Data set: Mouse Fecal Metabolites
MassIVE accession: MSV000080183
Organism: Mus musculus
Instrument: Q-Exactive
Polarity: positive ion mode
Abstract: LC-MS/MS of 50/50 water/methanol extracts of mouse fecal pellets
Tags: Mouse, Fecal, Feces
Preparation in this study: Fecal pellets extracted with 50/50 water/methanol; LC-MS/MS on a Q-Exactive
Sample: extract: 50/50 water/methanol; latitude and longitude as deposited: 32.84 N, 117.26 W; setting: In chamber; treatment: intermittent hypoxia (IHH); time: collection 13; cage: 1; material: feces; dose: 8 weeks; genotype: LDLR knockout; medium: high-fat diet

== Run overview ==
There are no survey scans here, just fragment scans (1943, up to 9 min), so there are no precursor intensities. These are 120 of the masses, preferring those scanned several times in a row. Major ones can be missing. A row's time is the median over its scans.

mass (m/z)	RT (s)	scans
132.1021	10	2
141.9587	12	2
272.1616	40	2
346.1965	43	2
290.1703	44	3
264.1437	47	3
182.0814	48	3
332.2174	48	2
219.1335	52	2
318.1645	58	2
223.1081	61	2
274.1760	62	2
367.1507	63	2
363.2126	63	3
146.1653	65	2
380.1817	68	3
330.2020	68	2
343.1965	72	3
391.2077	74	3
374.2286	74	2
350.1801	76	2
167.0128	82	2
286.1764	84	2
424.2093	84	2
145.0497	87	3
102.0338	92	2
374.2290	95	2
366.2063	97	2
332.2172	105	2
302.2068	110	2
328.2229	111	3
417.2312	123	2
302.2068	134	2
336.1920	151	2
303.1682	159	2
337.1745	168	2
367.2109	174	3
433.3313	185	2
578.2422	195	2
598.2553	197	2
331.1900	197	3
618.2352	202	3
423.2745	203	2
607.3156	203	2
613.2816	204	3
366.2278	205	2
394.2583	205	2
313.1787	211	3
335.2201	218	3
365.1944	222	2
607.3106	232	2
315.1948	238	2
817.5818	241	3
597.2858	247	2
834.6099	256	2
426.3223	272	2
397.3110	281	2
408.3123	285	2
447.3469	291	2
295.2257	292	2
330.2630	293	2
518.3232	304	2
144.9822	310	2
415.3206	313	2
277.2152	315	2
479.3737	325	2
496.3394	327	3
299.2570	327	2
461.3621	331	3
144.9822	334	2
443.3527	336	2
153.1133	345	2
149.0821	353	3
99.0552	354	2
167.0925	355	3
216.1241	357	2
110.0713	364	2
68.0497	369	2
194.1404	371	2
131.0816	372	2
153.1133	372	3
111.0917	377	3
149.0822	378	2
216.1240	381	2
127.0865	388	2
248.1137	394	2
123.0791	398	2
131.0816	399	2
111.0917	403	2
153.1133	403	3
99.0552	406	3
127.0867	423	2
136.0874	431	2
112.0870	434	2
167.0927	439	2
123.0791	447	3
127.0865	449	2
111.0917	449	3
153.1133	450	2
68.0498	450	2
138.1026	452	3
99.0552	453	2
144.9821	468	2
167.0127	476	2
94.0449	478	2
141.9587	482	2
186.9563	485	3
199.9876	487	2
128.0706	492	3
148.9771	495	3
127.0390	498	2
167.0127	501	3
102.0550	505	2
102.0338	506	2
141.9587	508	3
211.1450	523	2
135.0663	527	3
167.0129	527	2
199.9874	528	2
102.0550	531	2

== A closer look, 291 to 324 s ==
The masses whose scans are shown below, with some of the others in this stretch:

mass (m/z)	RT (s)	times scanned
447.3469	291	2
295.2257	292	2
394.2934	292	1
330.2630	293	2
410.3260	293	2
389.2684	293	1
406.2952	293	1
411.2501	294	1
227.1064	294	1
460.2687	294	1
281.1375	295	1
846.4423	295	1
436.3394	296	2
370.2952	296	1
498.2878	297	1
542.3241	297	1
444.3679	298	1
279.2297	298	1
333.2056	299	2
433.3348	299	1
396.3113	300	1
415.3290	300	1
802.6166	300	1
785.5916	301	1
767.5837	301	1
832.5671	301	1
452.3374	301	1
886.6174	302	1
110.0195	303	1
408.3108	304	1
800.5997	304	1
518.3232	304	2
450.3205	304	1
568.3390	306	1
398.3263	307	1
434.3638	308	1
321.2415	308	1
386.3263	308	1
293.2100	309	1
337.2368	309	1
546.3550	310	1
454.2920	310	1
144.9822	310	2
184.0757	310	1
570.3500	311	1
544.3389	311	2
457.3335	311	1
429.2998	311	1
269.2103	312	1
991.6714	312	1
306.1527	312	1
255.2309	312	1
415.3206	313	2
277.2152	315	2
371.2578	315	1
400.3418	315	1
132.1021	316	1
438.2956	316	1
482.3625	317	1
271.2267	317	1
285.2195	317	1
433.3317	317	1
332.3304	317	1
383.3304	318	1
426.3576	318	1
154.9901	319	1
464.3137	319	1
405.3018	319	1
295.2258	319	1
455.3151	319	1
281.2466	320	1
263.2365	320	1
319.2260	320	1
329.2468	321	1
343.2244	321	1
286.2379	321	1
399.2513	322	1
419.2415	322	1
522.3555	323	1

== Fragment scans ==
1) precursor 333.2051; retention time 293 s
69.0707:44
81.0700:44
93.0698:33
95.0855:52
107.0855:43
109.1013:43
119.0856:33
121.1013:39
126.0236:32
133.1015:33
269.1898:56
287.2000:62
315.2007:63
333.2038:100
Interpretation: Ion formula C20H29O4+; adduct and structure open. (p = 1.00).
Annotated peaks: 69.0707 C5H9+ | 81.0700 C6H9+ | 93.0698 C7H9+ | 95.0855 C7H11+ | 107.0855 C8H11+ | 109.1013 C8H13+ | 119.0856 C9H11+ | 121.1013 C9H13+ | 133.1015 C10H13+ | 269.1898 C19H25O+ loss of CH2O2 + H2O | 287.2000 C19H27O2+ loss of CH2O2 | 333.2038 C20H29O4+ precursor

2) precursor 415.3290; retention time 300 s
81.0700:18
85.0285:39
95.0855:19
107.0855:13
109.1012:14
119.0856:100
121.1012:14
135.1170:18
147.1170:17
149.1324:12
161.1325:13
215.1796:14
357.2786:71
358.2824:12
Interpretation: Low-mass fragments fit 161.1325 C12H17+, 149.1324 C11H17+, 147.1170 C11H15+, 135.1170 C10H15+, 121.1012 C9H13+, 119.0856 C9H11+, 109.1012 C8H13+, 107.0855 C8H11+, 95.0855 C7H11+, 85.0285 C4H5O2+, 81.0700 C6H9+. Formula candidates: C26H43N2O2+ 0.09.

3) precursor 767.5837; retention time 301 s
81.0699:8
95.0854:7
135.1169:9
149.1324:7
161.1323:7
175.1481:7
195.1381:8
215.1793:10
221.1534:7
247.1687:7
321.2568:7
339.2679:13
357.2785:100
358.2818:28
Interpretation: Ion C48H79O7+, likely [M+H]+ of C48H78O7; structure open. (p = 0.87).
Annotated peaks: 81.0699 C6H9+ | 95.0854 C7H11+ | 135.1169 C10H15+ | 149.1324 C11H17+ | 161.1323 C12H17+ | 175.1481 C13H19+ | 195.1381 C12H19O2+ | 215.1793 C16H23+ | 221.1534 C14H21O2+ | 247.1687 C16H23O2+ | 321.2568 C24H33+ | 339.2679 C24H35O+ | 357.2785 C24H37O2+
Chance of each structure for C48H78O7 [M+H]+: CC(CCC(=O)OC1CCC2(C)C(C1)CC(O)C1C2CCC2(C)C(C(C)CCC(=O)O)CCC12)C1CCC2C3C(O)CC4CC(O)CCC4(C)C3CCC12C (0.12) | CC(CCC(=O)OC1CCC2(C)C(CCC3C2CC(O)C2(C)C(C(C)CCC(=O)O)CCC32)C1)C1CCC2C3CCC4CC(O)CCC4(C)C3CC(O)C12C (0.08) | CC(CCC(=O)O)C1CCC2C3C(O)CC4CC(OC(=O)CCC(C)C5CCC6C7CCC8CC(O)CCC8(C)C7CC(O)C56C)CCC4(C)C3CCC12C (0.03) | CC(CCC(=O)OC1CCC2(C)C(C1)CC(O)C1C2CCC2(C)C(C(C)CCC(=O)O)CCC12)C1CCC2C3CC(O)C4CC(O)CCC4(C)C3CCC12C (0.03) | CC(CCC(=O)OC1CC2CC(O)CCC2(C)C2CCC3(C)C(C(C)CCC(=O)O)CCC3C12)C1CCC2C3C(O)CC4CC(O)CCC4(C)C3CCC12C (0.03) | other (0.71)

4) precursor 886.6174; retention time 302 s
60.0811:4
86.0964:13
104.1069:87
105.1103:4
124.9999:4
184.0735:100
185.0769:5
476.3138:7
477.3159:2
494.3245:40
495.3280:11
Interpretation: Low-mass fragments fit 104.1069 C5H14NO+, 86.0964 C5H12N+. Often a marker: 104.1069 (choline); isomers are possible.

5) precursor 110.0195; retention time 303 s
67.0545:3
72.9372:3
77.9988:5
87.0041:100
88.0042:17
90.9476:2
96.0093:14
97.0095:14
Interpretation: Reads as inorganic or metal-containing ion. A better scan would help confirm this. (p = 0.88)

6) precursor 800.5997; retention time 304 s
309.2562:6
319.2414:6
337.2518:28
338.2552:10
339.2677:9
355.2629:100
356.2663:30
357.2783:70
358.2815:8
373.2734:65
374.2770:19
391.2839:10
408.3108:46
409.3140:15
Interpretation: Best ion formula, uncertain: C48H82NO8+. Another ion of the same compound would help confirm this. (p = 0.70).
Annotated peaks: 309.2562 C23H33+ | 319.2414 C24H31+ | 337.2518 C24H33O+ | 339.2677 C24H35O+ | 355.2629 C24H35O2+ | 357.2783 C24H37O2+ | 373.2734 C24H37O3+ | 391.2839 C24H39O4+ | 408.3108 C24H42NO4+

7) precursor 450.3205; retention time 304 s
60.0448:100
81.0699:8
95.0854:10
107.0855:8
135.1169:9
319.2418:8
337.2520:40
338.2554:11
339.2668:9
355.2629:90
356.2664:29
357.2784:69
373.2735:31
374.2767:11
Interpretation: Best ion formula, uncertain: C26H44NO5+. (p = 0.90). Class: Steroids and steroid derivatives.
Annotated peaks: 81.0699 C6H9+ | 95.0854 C7H11+ | 107.0855 C8H11+ | 135.1169 C10H15+ | 319.2418 C24H31+ | 337.2520 C24H33O+ | 339.2668 C24H35O+ | 355.2629 C24H35O2+ | 357.2784 C24H37O2+ loss of C2H7NO3 | 373.2735 C24H37O3+ loss of C2H7NO2

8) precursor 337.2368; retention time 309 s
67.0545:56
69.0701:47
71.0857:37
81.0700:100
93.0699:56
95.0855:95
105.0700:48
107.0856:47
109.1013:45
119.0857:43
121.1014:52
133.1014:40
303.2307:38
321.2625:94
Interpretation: Ion formula C20H33O4+; adduct and structure open. (p = 1.00).
Annotated peaks: 67.0545 C5H7+ | 69.0701 C5H9+ | 71.0857 C5H11+ | 81.0700 C6H9+ | 93.0699 C7H9+ | 95.0855 C7H11+ | 105.0700 C8H9+ | 107.0856 C8H11+ | 109.1013 C8H13+ | 119.0857 C9H11+ | 121.1014 C9H13+ | 133.1014 C10H13+
Chance of each structure: Prostaglandin A1, CCCCCC(O)C=CC1C=CC(=O)C1CCCCCCC(=O)O as [M+H]+ (0.19) | Prostaglandin H1, CCCCCC(O)C=CC1C2CC(OO2)C1CCCCCCC(=O)O as [M+H-H2O]+ (0.04) | other (0.77)

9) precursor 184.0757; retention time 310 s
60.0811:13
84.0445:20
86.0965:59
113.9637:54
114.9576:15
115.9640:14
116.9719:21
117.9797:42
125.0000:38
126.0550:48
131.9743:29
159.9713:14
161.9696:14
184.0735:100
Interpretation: Ion formula C5H15NO4P+; adduct and structure open. May be an in-source fragment.

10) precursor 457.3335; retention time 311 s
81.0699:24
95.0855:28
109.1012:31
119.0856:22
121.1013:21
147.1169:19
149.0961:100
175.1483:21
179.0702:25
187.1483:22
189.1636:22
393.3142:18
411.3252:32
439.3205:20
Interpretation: Ion C29H45O4+, likely [M+H]+ of C29H44O4; structure open. (p = 0.85).
Annotated peaks: 81.0699 C6H9+ | 95.0855 C7H11+ | 109.1012 C8H13+ | 119.0856 C9H11+ | 121.1013 C9H13+ | 147.1169 C11H15+ | 149.0961 C10H13O+ | 175.1483 C13H19+ | 179.0702 C10H11O3+ | 187.1483 C14H19+ | 189.1636 C14H21+ | 393.3142 C28H41O+ loss of CH2O2 + H2O | 411.3252 C28H43O2+ loss of CH2O2 | 439.3205 C29H43O3+ loss of H2O
Chance of each structure for C29H44O4 [M+H]+: 30-Norhederagenin, C=C1CCC2(C(=O)O)CCC3(C)C(=CCC4C5(C)CCC(O)C(C)(CO)C5CCC43C)C2C1 (0.11) | CC(C)=CCCC1=C2C(CC3(C)C2CC(O)C2C4(C)CCC(O)C(C)C4CCC23C)OC1=O (0.04) | other (0.85)

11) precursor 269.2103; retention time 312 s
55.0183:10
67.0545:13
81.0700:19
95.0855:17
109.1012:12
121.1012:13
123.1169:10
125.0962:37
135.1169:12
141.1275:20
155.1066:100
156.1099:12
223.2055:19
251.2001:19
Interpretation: Tentatively the lipid FA 16:2;O (C16H28O3, [M+H]+). (p = 0.55).
Annotated peaks: 55.0183 C3H3O+ | 67.0545 C5H7+ | 81.0700 C6H9+ | 95.0855 C7H11+ | 109.1012 C8H13+ | 121.1012 C9H13+ | 123.1169 C9H15+ | 125.0962 C8H13O+ | 135.1169 C10H15+ | 141.1275 C9H17O+ | 155.1066 C9H15O2+ | 223.2055 C15H27O+ loss of CH2O2 | 251.2001 C16H27O2+ loss of H2O

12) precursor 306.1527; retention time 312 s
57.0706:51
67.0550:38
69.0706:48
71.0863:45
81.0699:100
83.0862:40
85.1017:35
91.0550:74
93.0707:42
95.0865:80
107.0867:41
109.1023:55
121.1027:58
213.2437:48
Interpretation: Low-mass fragments fit 109.1023 C8H13+, 107.0867 C8H11+, 95.0865 C7H11+, 93.0707 C7H9+, 91.0550 C7H7+, 85.1017 C6H13+, 83.0862 C6H11+, 81.0699 C6H9+, 71.0863 C5H11+, 69.0706 C5H9+, 67.0550 C5H7+, 57.0706 C4H9+. Often a marker: 91.0550 (benzyl or tropylium); isomers are possible.

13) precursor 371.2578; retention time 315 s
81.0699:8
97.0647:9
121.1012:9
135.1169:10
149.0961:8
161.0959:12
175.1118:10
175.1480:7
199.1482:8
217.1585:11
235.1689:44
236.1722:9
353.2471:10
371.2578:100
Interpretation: Likely 3-oxochola-4,6-dien-24-oate, CC(CCC(=O)O)C1CCC2C3C=CC4=CC(=O)CCC4(C)C3CCC12C (C24H34O3, [M+H]+). (p = 0.86). Class: Steroids and steroid derivatives.
Annotated peaks: 81.0699 C6H9+ | 97.0647 C6H9O+ | 121.1012 C9H13+ | 135.1169 C10H15+ | 149.0961 C10H13O+ | 161.0959 C11H13O+ | 175.1118 C12H15O+ | 175.1480 C13H19+ | 199.1482 C15H19+ | 217.1585 C15H21O+ | 235.1689 C15H23O2+ | 353.2471 C24H33O2+ loss of H2O | 371.2578 C24H35O3+ precursor
Chance of each structure for C24H34O3 [M+H]+: 3-oxochola-4,6-dien-24-oate, CC(CCC(=O)O)C1CCC2C3C=CC4=CC(=O)CCC4(C)C3CCC12C (0.86) | C=CCC1CC2=CC(=O)CCC2(C)C2CCC3(C)C(CC(=O)O)CCC3C12 (0.03) | other (0.11)

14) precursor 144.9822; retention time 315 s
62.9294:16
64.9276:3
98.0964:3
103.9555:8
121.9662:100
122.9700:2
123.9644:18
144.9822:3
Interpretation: Reads as inorganic or metal-containing ion. (p = 0.80)

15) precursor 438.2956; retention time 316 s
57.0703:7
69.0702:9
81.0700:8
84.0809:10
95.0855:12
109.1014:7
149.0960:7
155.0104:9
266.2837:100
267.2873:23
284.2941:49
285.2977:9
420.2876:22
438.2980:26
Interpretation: [M+H]+ of C21H44NO6P. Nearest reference: LPE O-16:1; the fit is partial. Class: ether lysophosphatidylethanolamine.
Annotated peaks: 81.0700 C6H9+ | 84.0809 C5H10N+ | 95.0855 C7H11+ | 155.0104 C3H8O5P+ | 266.2837 C18H36N+ | 284.2941 C18H38NO+ | 420.2876 C21H43NO5P+ loss of H2O | 438.2980 C21H45NO6P+ precursor

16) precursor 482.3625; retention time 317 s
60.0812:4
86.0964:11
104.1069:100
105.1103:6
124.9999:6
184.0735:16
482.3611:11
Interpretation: [M+H]+ of LPC O-16:0, C24H52NO6P; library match, given at the level the spectrum supports. The spectrum gives chain length, not branching or attachment site. Belongs to ether lysophosphatidylcholine.
Annotated peaks: 60.0812 C3H10N+ | 86.0964 C5H12N+ | 104.1069 C5H14NO+ | 124.9999 C2H6O4P+ | 184.0735 C5H15NO4P+ | 482.3611 C24H53NO6P+ precursor

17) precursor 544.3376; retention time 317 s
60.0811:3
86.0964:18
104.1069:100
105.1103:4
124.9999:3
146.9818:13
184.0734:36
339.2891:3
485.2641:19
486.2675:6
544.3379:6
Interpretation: [M+Na]+ of C26H52NO7P. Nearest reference: LPC 18:1; the fit is partial. Double-bond position and branching are not determined.
Annotated peaks: 86.0964 C5H12N+ | 104.1069 C5H14NO+ | 146.9818 C2H5NaO4P+ | 485.2641 C23H43NaO7P+ loss of C3H9N | 544.3379 C26H52NNaO7P+ precursor

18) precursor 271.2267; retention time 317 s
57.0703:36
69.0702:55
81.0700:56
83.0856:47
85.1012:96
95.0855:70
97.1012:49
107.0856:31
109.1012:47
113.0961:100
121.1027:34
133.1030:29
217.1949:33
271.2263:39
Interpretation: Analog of FA 18:2;O; mass difference -26.0157, -C2H2. So [M+H]+ of C16H30O3. Most simply C2H2 fewer, position undetermined. The formula is firmer than the structure.
Annotated peaks: 57.0703 C4H9+ | 69.0702 C5H9+ | 81.0700 C6H9+ | 83.0856 C6H11+ | 85.1012 C6H13+ | 95.0855 C7H11+ | 97.1012 C7H13+ | 107.0856 C8H11+ | 109.1012 C8H13+ | 113.0961 C7H13O+ | 217.1949 C16H25+ loss of 3 H2O | 271.2263 C16H31O3+ precursor

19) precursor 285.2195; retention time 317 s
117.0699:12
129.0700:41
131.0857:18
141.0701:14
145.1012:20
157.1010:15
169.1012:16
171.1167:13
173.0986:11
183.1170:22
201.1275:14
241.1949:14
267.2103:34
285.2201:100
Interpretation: Ion formula C20H29O+; adduct and structure open. (p = 1.00).
Annotated peaks: 117.0699 C9H9+ | 129.0700 C10H9+ | 131.0857 C10H11+ | 141.0701 C11H9+ | 145.1012 C11H13+ | 157.1010 C12H13+ | 169.1012 C13H13+ | 171.1167 C13H15+ | 183.1170 C14H15+ | 201.1275 C14H17O+ loss of C6H12 | 241.1949 C18H25+ loss of C2H4O | 267.2103 C20H27+ loss of H2O | 285.2201 C20H29O+ precursor

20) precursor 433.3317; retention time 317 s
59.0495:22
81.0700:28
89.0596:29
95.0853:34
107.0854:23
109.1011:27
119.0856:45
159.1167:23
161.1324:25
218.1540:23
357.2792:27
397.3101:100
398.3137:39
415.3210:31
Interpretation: Ion formula C27H45O4+; adduct and structure open. (p = 0.97). Class: Steroids and steroid derivatives.
Annotated peaks: 59.0495 C3H7O+ | 81.0700 C6H9+ | 95.0853 C7H11+ | 107.0854 C8H11+ | 109.1011 C8H13+ | 119.0856 C9H11+ | 159.1167 C12H15+ | 161.1324 C12H17+ | 357.2792 C24H37O2+ loss of C3H8O2 | 397.3101 C27H41O2+ loss of 2 H2O | 415.3210 C27H43O3+ loss of H2O

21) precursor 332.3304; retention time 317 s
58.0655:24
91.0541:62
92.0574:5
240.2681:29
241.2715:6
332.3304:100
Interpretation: [M]+ of C23H42N: Benzyl-dimethyl-tetradecylammonium, CCCCCCCCCCCCCC[N+](C)(C)Cc1ccccc1, or an isomer much like it. (p = 0.97). Class: Benzene and substituted derivatives.
Annotated peaks: 58.0655 C3H8N+ | 91.0541 C7H7+ | 240.2681 C16H34N+ loss of C7H8 | 332.3304 C23H42N+ precursor

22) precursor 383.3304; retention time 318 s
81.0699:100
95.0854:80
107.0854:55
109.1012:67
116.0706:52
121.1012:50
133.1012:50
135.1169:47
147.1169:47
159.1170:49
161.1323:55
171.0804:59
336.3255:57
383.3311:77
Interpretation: Ion formula C27H43O+; adduct and structure open. (p = 0.99). Class: Steroids and steroid derivatives.
Annotated peaks: 81.0699 C6H9+ | 95.0854 C7H11+ | 107.0854 C8H11+ | 109.1012 C8H13+ | 121.1012 C9H13+ | 133.1012 C10H13+ | 135.1169 C10H15+ | 147.1169 C11H15+ | 159.1170 C12H15+ | 161.1323 C12H17+ | 171.0804 C12H11O+ | 383.3311 C27H43O+ precursor

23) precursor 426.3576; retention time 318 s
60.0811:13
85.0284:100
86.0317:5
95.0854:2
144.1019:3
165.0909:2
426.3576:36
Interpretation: Ion formula C25H48NO4+; adduct and structure open. (p = 1.00). Class: Fatty Acyls.
Annotated peaks: 60.0811 C3H10N+ | 85.0284 C4H5O2+ | 426.3576 C25H48NO4+ precursor

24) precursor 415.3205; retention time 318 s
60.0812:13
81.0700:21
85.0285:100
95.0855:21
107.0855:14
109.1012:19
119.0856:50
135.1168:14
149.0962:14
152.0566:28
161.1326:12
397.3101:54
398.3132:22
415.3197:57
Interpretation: Ion formula C27H43O3+; adduct and structure open. (p = 1.00). Class: Steroids and steroid derivatives.
Annotated peaks: 81.0700 C6H9+ | 85.0285 C4H5O2+ | 95.0855 C7H11+ | 107.0855 C8H11+ | 109.1012 C8H13+ | 119.0856 C9H11+ | 135.1168 C10H15+ | 149.0962 C10H13O+ | 161.1326 C12H17+ | 397.3101 C27H41O2+ loss of H2O | 415.3197 C27H43O3+ precursor

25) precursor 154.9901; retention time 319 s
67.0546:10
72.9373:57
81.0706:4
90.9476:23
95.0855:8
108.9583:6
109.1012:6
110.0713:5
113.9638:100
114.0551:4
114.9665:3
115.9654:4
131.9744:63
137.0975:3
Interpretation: Reads as inorganic or metal-containing ion. (p = 0.80)

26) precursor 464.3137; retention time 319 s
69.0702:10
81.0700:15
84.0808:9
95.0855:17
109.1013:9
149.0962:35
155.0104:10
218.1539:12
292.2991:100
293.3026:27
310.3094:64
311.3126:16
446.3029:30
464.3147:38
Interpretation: Level 3: C23H46NO6P | [M+H]+ | LPE O-18:2 or isomer.
Annotated peaks: 81.0700 C6H9+ | 84.0808 C5H10N+ | 95.0855 C7H11+ | 109.1013 C8H13+ | 155.0104 C3H8O5P+ | 292.2991 C20H38N+ | 310.3094 C20H40NO+ | 446.3029 C23H45NO5P+ loss of H2O | 464.3147 C23H47NO6P+ precursor

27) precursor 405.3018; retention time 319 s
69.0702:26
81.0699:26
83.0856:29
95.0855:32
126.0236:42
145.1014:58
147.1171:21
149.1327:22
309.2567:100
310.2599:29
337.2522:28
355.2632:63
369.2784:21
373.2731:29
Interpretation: Formula C25H40O4, ion [M+H]+. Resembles methyl (3alpha)-3-hydroxy-12-oxocholan-24-oate (C12CCC(C(C)CCC(=O)OC)C1(C)C(=O)CC1C2CCC2CC(O)CCC21C) but not peak for peak; possibly an isomer.
Annotated peaks: 81.0699 C6H9+ | 95.0855 C7H11+ | 145.1014 C11H13+ | 147.1171 C11H15+ | 149.1327 C11H17+ | 309.2567 C23H33+ | 337.2522 C24H33O+ | 355.2632 C24H35O2+ | 369.2784 C25H37O2+ loss of 2 H2O | 373.2731 C24H37O3+ loss of CH4O

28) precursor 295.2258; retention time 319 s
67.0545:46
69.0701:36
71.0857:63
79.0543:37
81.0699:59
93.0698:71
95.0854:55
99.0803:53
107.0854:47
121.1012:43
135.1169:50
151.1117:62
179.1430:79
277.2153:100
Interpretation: Ion C18H31O3+, likely [M+H]+ of C18H30O3; structure open. (p = 0.97).
Annotated peaks: 67.0545 C5H7+ | 69.0701 C5H9+ | 71.0857 C5H11+ | 79.0543 C6H7+ | 81.0699 C6H9+ | 93.0698 C7H9+ | 95.0854 C7H11+ | 99.0803 C6H11O+ | 107.0854 C8H11+ | 121.1012 C9H13+ | 135.1169 C10H15+ | 151.1117 C10H15O+ | 179.1430 C12H19O+ | 277.2153 C18H29O2+ loss of H2O

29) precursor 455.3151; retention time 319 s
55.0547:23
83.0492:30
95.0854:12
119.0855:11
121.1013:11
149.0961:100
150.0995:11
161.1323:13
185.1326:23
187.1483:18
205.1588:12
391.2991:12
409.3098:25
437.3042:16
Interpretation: Level 4: C29H43O4+.
Annotated peaks: 55.0547 C4H7+ | 83.0492 C5H7O+ | 95.0854 C7H11+ | 119.0855 C9H11+ | 121.1013 C9H13+ | 149.0961 C10H13O+ | 161.1323 C12H17+ | 185.1326 C14H17+ | 187.1483 C14H19+ | 205.1588 C14H21O+ | 391.2991 C28H39O+ loss of CH2O2 + H2O | 409.3098 C28H41O2+ loss of CH2O2 | 437.3042 C29H41O3+ loss of H2O

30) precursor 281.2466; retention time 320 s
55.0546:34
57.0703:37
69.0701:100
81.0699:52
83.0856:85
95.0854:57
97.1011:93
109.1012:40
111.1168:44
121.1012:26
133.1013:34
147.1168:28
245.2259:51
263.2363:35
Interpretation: Ion formula C18H33O2+; adduct and structure open. (p = 1.00). Class: Fatty Acyls.
Annotated peaks: 55.0546 C4H7+ | 57.0703 C4H9+ | 69.0701 C5H9+ | 81.0699 C6H9+ | 83.0856 C6H11+ | 95.0854 C7H11+ | 97.1011 C7H13+ | 109.1012 C8H13+ | 111.1168 C8H15+ | 121.1012 C9H13+ | 133.1013 C10H13+ | 147.1168 C11H15+ | 245.2259 C18H29+ loss of 2 H2O | 263.2363 C18H31O+ loss of H2O

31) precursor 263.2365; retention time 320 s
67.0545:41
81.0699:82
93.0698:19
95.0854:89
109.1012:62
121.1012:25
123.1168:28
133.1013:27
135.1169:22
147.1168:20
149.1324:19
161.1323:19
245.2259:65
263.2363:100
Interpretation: Ion formula C18H31O+; adduct and structure open. (p = 1.00). Class: Fatty Acyls.
Annotated peaks: 67.0545 C5H7+ | 81.0699 C6H9+ | 93.0698 C7H9+ | 95.0854 C7H11+ | 109.1012 C8H13+ | 121.1012 C9H13+ | 123.1168 C9H15+ | 133.1013 C10H13+ | 135.1169 C10H15+ | 147.1168 C11H15+ | 149.1324 C11H17+ | 161.1323 C12H17+ | 245.2259 C18H29+ loss of H2O | 263.2363 C18H31O+ precursor

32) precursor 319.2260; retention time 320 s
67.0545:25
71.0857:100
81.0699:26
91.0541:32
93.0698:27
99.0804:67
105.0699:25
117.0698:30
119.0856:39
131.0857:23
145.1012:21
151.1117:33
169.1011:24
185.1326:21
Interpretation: Ion formula C20H31O3+; adduct and structure open. (p = 1.00).
Annotated peaks: 67.0545 C5H7+ | 71.0857 C5H11+ | 81.0699 C6H9+ | 91.0541 C7H7+ | 93.0698 C7H9+ | 99.0804 C6H11O+ | 105.0699 C8H9+ | 117.0698 C9H9+ | 119.0856 C9H11+ | 131.0857 C10H11+ | 145.1012 C11H13+ | 151.1117 C10H15O+ | 169.1011 C13H13+ | 185.1326 C14H17+

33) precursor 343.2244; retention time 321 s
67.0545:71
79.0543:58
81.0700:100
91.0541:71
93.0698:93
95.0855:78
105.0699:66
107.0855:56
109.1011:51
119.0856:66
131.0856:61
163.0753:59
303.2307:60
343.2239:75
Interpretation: Ion formula C22H31O3+; adduct and structure open. (p = 1.00).
Annotated peaks: 67.0545 C5H7+ | 79.0543 C6H7+ | 81.0700 C6H9+ | 91.0541 C7H7+ | 93.0698 C7H9+ | 95.0855 C7H11+ | 105.0699 C8H9+ | 107.0855 C8H11+ | 109.1011 C8H13+ | 119.0856 C9H11+ | 131.0856 C10H11+ | 163.0753 C10H11O2+ | 343.2239 C22H31O3+ precursor

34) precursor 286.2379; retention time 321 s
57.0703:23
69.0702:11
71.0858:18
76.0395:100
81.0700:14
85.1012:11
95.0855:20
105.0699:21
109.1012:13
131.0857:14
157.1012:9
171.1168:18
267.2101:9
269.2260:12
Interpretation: [M+H]+ of C16H31NO3. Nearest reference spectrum Gly-C14:0, C(=O)(CCCCCCCCCCCCC)NCC(=O)O; the fit is partial, so an isomer is as likely. The spectrum does not place double bonds or branches.
Annotated peaks: 57.0703 C4H9+ | 69.0702 C5H9+ | 71.0858 C5H11+ | 76.0395 C2H6NO2+ | 81.0700 C6H9+ | 85.1012 C6H13+ | 95.0855 C7H11+ | 109.1012 C8H13+

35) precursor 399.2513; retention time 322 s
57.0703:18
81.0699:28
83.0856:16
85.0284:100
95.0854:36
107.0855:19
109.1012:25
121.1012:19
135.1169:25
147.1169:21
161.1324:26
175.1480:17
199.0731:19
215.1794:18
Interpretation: Best ion formula, uncertain: C25H35O4+. A better scan would help confirm this. (p = 0.74).
Annotated peaks: 57.0703 C4H9+ | 81.0699 C6H9+ | 83.0856 C6H11+ | 85.0284 C4H5O2+ | 95.0854 C7H11+ | 107.0855 C8H11+ | 109.1012 C8H13+ | 121.1012 C9H13+ | 135.1169 C10H15+ | 147.1169 C11H15+ | 161.1324 C12H17+ | 175.1480 C13H19+ | 215.1794 C16H23+
Chance of each structure: manoalide, CC(=CCCC1=CCC(C2=CC(=O)OC2O)OC1O)CCC1=C(C)CCCC1(C)C as [M+H-H2O]+ (0.17) | variabilin 50eV CID, CC(=CCCc1ccoc1)CCC=C(C)CCCC(C)C=C1OC(=O)C(C)=C1O as [M+H]+ (0.05) | CC(=CC=CC(C)CCCc1ccoc1)CCCC(C)C=C1OC(=O)C(C)=C1O as [M+H]+ (0.03) | CC(=CCCC(C)C=C1OC(=O)C(C)=C1O)CCCC=C(C)CCc1ccoc1 as [M+H]+ (0.03) | other (0.72)

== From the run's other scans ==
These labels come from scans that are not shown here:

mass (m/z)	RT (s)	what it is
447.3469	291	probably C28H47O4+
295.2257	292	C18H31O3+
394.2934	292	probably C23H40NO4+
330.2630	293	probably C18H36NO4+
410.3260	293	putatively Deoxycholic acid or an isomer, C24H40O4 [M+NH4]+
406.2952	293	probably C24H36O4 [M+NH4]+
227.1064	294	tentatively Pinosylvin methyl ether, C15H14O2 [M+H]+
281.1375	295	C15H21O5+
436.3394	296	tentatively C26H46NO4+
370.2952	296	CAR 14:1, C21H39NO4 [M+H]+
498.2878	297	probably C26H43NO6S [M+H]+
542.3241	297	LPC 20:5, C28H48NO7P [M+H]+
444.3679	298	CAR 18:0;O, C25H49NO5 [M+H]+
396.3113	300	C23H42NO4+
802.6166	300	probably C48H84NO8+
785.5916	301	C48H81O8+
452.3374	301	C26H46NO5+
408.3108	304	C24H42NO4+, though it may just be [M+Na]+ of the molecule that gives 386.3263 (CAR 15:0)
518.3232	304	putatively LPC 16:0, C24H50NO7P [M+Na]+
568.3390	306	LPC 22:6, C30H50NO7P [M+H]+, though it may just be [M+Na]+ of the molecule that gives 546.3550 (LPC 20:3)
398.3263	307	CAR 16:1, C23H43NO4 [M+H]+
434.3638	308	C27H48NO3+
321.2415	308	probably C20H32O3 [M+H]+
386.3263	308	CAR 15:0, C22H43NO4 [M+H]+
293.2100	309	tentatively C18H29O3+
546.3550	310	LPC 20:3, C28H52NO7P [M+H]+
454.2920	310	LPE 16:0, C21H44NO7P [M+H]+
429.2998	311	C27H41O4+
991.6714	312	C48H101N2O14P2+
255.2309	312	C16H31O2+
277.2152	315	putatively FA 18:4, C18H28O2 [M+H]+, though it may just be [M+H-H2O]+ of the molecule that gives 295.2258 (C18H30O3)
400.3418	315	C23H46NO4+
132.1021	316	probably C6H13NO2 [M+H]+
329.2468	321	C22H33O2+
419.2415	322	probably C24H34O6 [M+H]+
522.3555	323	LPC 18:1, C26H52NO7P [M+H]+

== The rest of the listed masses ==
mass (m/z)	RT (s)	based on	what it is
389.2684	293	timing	probably [M+H]+ of the molecule that gives 406.2952 (C24H36O4)
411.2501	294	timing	probably [M+Na]+ of the molecule that gives 406.2952 (C24H36O4)
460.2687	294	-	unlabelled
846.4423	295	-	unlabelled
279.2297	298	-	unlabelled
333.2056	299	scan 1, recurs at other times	C20H29O4+ (perhaps background, or a peak's tail)
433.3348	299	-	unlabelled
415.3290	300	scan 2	unlabelled
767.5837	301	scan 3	probably C48H78O7 [M+H]+
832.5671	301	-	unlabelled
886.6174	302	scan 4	unlabelled
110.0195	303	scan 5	probably an inorganic or metal-containing ion
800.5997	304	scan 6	tentatively C48H82NO8+
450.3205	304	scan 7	tentatively C26H44NO5+
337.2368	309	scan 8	C20H33O4+
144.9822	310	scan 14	probably an inorganic or metal-containing ion
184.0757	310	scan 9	probably C5H15NO4P+
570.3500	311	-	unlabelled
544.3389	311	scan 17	tentatively LPC 18:1 or an isomer, C26H52NO7P [M+Na]+
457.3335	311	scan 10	probably C29H44O4 [M+H]+
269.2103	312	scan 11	tentatively FA 16:2;O, C16H28O3 [M+H]+
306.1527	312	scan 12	unlabelled
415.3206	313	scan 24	C27H43O3+
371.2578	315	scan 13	likely 3-oxochola-4,6-dien-24-oate, C24H34O3 [M+H]+
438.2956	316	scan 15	tentatively LPE O-16:1 or an isomer, C21H44NO6P [M+H]+
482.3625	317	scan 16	putatively LPC O-16:0, C24H52NO6P [M+H]+
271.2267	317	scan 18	probably C16H30O3 [M+H]+
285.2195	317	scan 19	C20H29O+
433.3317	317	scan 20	C27H45O4+
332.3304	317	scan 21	Benzyl-dimethyl-tetradecylammonium or an isomer, C23H42N [M]+, usually a lab contaminant
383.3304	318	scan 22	C27H43O+
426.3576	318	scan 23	C25H48NO4+
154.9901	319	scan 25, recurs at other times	probably an inorganic or metal-containing ion (perhaps background, or a peak's tail)
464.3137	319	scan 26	tentatively LPE O-18:2 or an isomer, C23H46NO6P [M+H]+
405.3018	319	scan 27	tentatively methyl (3alpha)-3-hydroxy-12-oxocholan-24-oate or an isomer, C25H40O4 [M+H]+
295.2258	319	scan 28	probably C18H30O3 [M+H]+
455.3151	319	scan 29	C29H43O4+
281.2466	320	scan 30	C18H33O2+
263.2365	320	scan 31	C18H31O+
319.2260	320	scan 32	C20H31O3+
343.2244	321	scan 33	C22H31O3+
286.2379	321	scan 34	tentatively Gly-C14:0 or an isomer, C16H31NO3 [M+H]+
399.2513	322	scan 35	tentatively C25H35O4+

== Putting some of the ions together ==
- At 293 s, 3 masses probably come from one molecule, C24H36O4: 406.2952 [M+NH4]+, 389.2684 [M+H]+ and 411.2501 [M+Na]+.